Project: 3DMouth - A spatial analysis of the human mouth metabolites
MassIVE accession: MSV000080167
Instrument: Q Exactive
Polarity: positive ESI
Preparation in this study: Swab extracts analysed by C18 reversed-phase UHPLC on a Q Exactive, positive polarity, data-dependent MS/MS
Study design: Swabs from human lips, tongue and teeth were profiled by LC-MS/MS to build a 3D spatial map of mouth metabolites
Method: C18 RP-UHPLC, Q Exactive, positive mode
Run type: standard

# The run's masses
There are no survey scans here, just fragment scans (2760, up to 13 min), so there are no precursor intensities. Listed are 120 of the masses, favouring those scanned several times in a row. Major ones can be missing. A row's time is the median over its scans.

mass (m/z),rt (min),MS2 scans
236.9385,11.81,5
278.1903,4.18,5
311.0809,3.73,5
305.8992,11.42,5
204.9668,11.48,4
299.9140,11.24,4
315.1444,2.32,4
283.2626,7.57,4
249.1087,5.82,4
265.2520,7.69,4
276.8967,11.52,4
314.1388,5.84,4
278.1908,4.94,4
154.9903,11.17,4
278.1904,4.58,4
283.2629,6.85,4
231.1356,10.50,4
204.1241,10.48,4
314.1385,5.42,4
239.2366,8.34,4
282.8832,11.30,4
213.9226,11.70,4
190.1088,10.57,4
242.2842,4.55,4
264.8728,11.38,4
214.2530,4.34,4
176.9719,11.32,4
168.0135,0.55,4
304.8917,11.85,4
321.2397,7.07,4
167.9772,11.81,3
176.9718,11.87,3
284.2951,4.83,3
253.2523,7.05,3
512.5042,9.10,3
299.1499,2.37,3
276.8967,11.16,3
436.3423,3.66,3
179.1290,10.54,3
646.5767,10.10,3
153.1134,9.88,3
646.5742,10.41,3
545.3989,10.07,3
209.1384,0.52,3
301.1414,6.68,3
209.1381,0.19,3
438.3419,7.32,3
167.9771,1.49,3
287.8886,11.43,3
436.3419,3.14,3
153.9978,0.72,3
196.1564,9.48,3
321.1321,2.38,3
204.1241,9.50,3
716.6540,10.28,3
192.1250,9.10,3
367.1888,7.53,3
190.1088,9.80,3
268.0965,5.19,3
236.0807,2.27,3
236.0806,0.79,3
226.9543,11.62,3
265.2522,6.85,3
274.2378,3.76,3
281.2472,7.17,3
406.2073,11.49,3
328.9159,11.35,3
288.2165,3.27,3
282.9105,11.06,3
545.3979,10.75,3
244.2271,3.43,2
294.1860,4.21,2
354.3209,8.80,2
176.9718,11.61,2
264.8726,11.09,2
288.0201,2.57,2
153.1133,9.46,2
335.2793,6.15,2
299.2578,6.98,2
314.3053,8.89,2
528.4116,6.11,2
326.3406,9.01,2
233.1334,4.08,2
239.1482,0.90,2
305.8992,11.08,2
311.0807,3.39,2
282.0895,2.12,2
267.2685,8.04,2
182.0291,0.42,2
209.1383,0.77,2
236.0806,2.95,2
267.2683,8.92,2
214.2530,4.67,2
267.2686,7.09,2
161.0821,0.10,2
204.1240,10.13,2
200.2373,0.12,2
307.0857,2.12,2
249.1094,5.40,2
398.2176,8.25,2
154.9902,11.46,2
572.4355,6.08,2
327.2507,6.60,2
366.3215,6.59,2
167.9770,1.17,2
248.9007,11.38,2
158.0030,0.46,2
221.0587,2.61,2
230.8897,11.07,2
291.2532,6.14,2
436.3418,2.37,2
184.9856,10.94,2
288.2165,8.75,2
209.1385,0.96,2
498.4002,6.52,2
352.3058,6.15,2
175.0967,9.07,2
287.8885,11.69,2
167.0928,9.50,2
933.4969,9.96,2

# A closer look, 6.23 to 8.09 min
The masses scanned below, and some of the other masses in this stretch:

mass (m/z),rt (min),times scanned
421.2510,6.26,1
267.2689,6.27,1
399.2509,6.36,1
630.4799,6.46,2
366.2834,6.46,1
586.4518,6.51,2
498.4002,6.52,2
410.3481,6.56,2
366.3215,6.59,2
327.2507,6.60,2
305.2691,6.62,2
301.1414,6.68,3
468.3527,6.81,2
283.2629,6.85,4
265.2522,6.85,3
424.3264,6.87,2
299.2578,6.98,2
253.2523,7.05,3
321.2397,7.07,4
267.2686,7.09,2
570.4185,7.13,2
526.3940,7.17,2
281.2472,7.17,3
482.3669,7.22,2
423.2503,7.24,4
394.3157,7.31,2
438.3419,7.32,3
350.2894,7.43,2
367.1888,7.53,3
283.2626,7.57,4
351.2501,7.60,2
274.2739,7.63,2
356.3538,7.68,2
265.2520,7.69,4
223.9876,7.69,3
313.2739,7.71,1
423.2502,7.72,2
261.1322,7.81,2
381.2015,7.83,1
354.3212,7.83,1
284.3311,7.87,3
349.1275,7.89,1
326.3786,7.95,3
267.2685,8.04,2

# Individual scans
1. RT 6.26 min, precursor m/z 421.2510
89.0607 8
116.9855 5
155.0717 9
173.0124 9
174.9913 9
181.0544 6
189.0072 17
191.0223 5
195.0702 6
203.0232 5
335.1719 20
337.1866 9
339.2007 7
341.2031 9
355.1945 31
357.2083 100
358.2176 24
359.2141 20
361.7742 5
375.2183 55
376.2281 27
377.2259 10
Mass differences fit CH3NO to 376.2281. Small ions: 89.0607 C4H9O2+.

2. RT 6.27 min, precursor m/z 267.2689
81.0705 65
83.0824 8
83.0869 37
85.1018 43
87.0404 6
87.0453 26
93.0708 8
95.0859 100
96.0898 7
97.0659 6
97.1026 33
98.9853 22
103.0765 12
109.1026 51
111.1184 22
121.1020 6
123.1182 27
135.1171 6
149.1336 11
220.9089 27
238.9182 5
Composition C18H35O+; not identified further.
Peak assignments:
  135.1171: C10H15+
  123.1182: C9H15+
  121.1020: C9H13+
  111.1184: C8H15+
  109.1026: C8H13+
  97.1026: C7H13+
  97.0659: C6H9O+
  95.0859: C7H11+
  93.0708: C7H9+
  85.1018: C6H13+
  83.0869: C6H11+
  81.0705: C6H9+
Chance of each structure for C18H36O2 [M+H-H2O]+:
  10% stearic acid, CCCCCCCCCCCCCCCCCC(=O)O
  90% something else

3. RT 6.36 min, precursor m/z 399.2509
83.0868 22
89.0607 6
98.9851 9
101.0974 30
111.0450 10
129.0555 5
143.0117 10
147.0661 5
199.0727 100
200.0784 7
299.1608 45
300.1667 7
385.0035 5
Tentative: Tri(butoxyethyl)phosphate (C18H39O7P, [M+H]+), CCCCOCCOP(=O)(OCCOCCCC)OCCOCCCC, or a close isomer.
Peak assignments:
  299.1608: C12H28O6P+
  199.0727: C6H16O5P+
  101.0974: C6H13O+
  98.9851: H4O4P+
  83.0868: C6H11+

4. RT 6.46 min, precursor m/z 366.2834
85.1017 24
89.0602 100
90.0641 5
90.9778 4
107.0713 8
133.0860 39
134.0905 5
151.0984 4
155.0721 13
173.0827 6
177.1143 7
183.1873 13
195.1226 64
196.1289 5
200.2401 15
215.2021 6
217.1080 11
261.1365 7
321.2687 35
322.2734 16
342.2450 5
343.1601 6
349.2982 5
C18H40NO6+; most likely C18H36O6 as [M+NH4]+. No structure assigned.
Peak assignments:
  321.2687: C17H37O5+
  215.2021: C13H27O2+
  200.2401: C13H30N+
  195.1226: C8H19O5+
  177.1143: C8H17O4+
  173.0827: C8H13O4+
  155.0721: C8H11O3+
  151.0984: C6H15O4+
  133.0860: C6H13O3+
  107.0713: C4H11O3+
  89.0602: C4H9O2+
  85.1017: C6H13+

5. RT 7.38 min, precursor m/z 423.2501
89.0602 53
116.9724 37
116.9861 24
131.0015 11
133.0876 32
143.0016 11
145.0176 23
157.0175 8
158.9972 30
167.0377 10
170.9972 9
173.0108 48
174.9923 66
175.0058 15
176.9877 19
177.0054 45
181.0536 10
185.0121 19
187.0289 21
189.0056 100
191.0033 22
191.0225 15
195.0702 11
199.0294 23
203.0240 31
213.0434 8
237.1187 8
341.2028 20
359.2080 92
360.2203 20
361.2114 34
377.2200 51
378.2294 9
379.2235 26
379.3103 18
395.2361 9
Small ions: 89.0602 C4H9O2+.

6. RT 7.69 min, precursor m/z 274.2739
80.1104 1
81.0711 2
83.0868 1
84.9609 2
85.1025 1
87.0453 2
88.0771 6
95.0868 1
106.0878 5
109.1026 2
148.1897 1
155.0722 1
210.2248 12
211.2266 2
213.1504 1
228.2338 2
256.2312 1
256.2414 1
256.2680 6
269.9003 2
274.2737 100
Composition C16H36NO2+; not identified further. A better scan would help confirm this.
Peak assignments:
  274.2737: C16H36NO2+ (precursor)
  228.2338: C14H30NO+
  210.2248: C14H28N+
  109.1026: C8H13+
  95.0868: C7H11+
  87.0453: C4H7O2+
  85.1025: C6H13+
  83.0868: C6H11+
  81.0711: C6H9+

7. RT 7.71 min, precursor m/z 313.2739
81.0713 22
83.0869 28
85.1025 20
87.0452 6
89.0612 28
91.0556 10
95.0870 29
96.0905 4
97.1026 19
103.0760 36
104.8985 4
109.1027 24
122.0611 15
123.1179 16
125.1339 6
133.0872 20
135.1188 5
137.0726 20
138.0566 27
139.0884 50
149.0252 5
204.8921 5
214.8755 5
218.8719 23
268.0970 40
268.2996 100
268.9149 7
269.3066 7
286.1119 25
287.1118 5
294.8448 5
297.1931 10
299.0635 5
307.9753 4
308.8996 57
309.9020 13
Tentative composition C19H37O3+. A better scan would help confirm this.

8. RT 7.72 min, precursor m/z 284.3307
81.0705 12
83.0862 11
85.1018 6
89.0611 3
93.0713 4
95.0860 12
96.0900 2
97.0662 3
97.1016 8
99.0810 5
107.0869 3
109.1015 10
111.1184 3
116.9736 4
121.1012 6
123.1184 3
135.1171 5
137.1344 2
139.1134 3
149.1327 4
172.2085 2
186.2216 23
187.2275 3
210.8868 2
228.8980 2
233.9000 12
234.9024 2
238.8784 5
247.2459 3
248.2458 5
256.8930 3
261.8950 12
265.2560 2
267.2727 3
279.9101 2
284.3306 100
Small ions: 172.2085 C11H26N+, 85.1018 C6H13+, 83.0862 C6H11+.

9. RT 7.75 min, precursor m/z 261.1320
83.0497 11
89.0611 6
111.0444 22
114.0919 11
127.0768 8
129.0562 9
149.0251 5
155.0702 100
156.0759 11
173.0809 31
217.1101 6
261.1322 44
Probably not a sample metabolite as such: magnesium adduct ion, MgC12H19N3O2+.

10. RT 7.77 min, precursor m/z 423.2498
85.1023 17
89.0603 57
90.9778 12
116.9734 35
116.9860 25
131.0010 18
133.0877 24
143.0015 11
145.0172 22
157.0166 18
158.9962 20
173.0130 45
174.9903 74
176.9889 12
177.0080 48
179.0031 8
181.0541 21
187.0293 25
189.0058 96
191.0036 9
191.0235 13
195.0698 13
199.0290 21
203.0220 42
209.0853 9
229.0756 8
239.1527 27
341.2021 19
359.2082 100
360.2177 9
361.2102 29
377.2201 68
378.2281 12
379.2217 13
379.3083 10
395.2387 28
Mass differences fit CH3NO to 378.2281. Small ions: 89.0603 C4H9O2+, 85.1023 C6H13+.

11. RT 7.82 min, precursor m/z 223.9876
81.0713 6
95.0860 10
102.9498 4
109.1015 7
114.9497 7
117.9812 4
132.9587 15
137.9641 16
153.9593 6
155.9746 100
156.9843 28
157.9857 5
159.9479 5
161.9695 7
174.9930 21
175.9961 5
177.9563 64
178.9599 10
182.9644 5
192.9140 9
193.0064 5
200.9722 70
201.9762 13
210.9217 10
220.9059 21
Likely inorganic or metal-containing ion.

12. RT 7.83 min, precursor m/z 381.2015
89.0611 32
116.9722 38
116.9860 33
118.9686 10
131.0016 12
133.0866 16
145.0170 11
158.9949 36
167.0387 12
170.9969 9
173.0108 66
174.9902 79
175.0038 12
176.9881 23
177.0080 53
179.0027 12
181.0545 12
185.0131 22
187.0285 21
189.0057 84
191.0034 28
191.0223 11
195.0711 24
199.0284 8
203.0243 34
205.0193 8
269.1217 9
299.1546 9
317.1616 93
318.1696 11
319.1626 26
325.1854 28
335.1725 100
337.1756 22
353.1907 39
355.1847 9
Small ions: 89.0611 C4H9O2+.

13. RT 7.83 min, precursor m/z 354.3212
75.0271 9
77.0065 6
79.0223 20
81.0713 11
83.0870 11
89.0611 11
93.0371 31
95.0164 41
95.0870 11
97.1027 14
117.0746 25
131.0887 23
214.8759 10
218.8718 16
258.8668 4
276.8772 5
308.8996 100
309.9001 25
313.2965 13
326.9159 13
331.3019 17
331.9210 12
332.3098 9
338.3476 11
Small ions: 97.1027 C7H13+, 95.0870 C7H11+, 89.0611 C4H9O2+, 83.0870 C6H11+, 81.0713 C6H9+.

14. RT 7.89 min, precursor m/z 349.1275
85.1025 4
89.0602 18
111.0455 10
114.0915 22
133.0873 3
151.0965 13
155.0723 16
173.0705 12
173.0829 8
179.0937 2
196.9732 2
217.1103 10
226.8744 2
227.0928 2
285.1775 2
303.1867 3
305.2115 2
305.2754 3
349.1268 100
Small ions: 89.0602 C4H9O2+, 85.1025 C6H13+.

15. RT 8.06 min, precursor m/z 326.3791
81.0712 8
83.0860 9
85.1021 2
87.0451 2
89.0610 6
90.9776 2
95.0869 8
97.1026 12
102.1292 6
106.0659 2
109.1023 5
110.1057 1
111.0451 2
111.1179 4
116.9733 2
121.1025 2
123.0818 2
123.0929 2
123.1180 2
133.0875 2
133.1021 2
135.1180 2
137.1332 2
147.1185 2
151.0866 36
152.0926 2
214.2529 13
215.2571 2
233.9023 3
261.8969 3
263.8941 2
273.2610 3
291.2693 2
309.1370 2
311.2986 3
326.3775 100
Small ions: 123.1180 C9H15+, 121.1025 C9H13+, 111.1179 C8H15+, 109.1023 C8H13+, 102.1292 C6H16N+, 97.1026 C7H13+, 95.0869 C7H11+, 89.0610 C4H9O2+, 87.0451 C4H7O2+, 85.1021 C6H13+, 83.0860 C6H11+, 81.0712 C6H9+.

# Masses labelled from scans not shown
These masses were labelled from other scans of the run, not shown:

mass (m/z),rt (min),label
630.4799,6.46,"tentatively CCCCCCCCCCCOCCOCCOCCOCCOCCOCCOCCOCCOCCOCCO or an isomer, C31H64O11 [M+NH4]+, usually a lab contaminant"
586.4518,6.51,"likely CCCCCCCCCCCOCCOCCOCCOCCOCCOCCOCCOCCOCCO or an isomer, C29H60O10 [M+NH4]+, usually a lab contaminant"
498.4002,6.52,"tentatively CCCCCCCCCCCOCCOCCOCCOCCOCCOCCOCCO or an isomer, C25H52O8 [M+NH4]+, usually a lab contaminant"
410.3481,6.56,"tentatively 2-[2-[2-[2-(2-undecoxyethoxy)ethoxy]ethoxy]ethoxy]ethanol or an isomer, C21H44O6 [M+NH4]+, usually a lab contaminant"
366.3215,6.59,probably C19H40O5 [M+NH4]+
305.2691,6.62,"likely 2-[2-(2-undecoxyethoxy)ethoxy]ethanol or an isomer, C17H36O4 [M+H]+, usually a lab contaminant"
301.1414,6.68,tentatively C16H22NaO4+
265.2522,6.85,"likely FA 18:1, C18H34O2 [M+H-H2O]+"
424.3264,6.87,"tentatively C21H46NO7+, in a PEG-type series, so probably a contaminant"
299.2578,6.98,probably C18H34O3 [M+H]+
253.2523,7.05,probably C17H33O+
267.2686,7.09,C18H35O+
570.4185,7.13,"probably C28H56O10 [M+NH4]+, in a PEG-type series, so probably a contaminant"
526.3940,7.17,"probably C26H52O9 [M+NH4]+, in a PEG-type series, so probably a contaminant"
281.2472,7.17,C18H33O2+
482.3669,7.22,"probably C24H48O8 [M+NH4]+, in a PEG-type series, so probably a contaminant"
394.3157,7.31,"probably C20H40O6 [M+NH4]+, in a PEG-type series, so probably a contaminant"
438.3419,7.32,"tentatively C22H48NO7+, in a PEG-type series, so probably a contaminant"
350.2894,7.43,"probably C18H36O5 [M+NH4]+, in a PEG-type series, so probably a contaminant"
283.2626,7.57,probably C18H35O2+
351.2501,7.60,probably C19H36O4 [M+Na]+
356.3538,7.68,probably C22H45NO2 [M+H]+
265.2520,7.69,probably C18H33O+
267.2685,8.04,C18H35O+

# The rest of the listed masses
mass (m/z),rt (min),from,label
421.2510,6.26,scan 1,unlabelled
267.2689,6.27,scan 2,C18H35O+
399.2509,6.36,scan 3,"tentatively Tri(butoxyethyl)phosphate or an isomer, C18H39O7P [M+H]+, usually a lab contaminant"
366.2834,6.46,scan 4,probably C18H36O6 [M+NH4]+
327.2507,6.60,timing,"probably [M+Na]+ of the molecule that gives 305.2691 (likely 2-[2-(2-undecoxyethoxy)ethoxy]ethanol or an isomer), usually a lab contaminant"
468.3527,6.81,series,"likely an ethoxylated polymer, one of a series with steps of C2H4O"
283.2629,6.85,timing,probably [M+H]+ of the molecule that gives 265.2522 (likely FA 18:1)
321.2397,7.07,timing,probably [M+Na]+ of the molecule that gives 299.2578 (C18H34O3)
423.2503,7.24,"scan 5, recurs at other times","unlabelled (perhaps background, or a peak's tail)"
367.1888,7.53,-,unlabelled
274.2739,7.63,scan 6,probably C16H36NO2+
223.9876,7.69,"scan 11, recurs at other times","probably an inorganic or metal-containing ion (perhaps background, or a peak's tail)"
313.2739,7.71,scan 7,tentatively C19H37O3+
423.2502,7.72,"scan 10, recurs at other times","unlabelled (perhaps background, or a peak's tail)"
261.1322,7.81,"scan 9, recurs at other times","probably a magnesium adduct ion (perhaps background, or a peak's tail)"
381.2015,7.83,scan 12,unlabelled
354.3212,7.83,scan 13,unlabelled
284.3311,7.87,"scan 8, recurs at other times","unlabelled (perhaps background, or a peak's tail)"
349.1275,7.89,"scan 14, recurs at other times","unlabelled (perhaps background, or a peak's tail)"
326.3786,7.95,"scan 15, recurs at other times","unlabelled (perhaps background, or a peak's tail)"

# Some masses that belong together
- At 6.62 min, 2 masses probably come from one molecule, likely 2-[2-(2-undecoxyethoxy)ethoxy]ethanol or an isomer (C17H36O4), usually a lab contaminant: 305.2691 [M+H]+ and 327.2507 [M+Na]+.
- At 6.85 min, 2 masses probably come from one molecule, likely FA 18:1 (C18H34O2): 265.2522 [M+H-H2O]+ and 283.2629 [M+H]+.
- At 6.98 min, 2 masses probably come from one molecule, C18H34O3: 299.2578 [M+H]+ and 321.2397 [M+Na]+.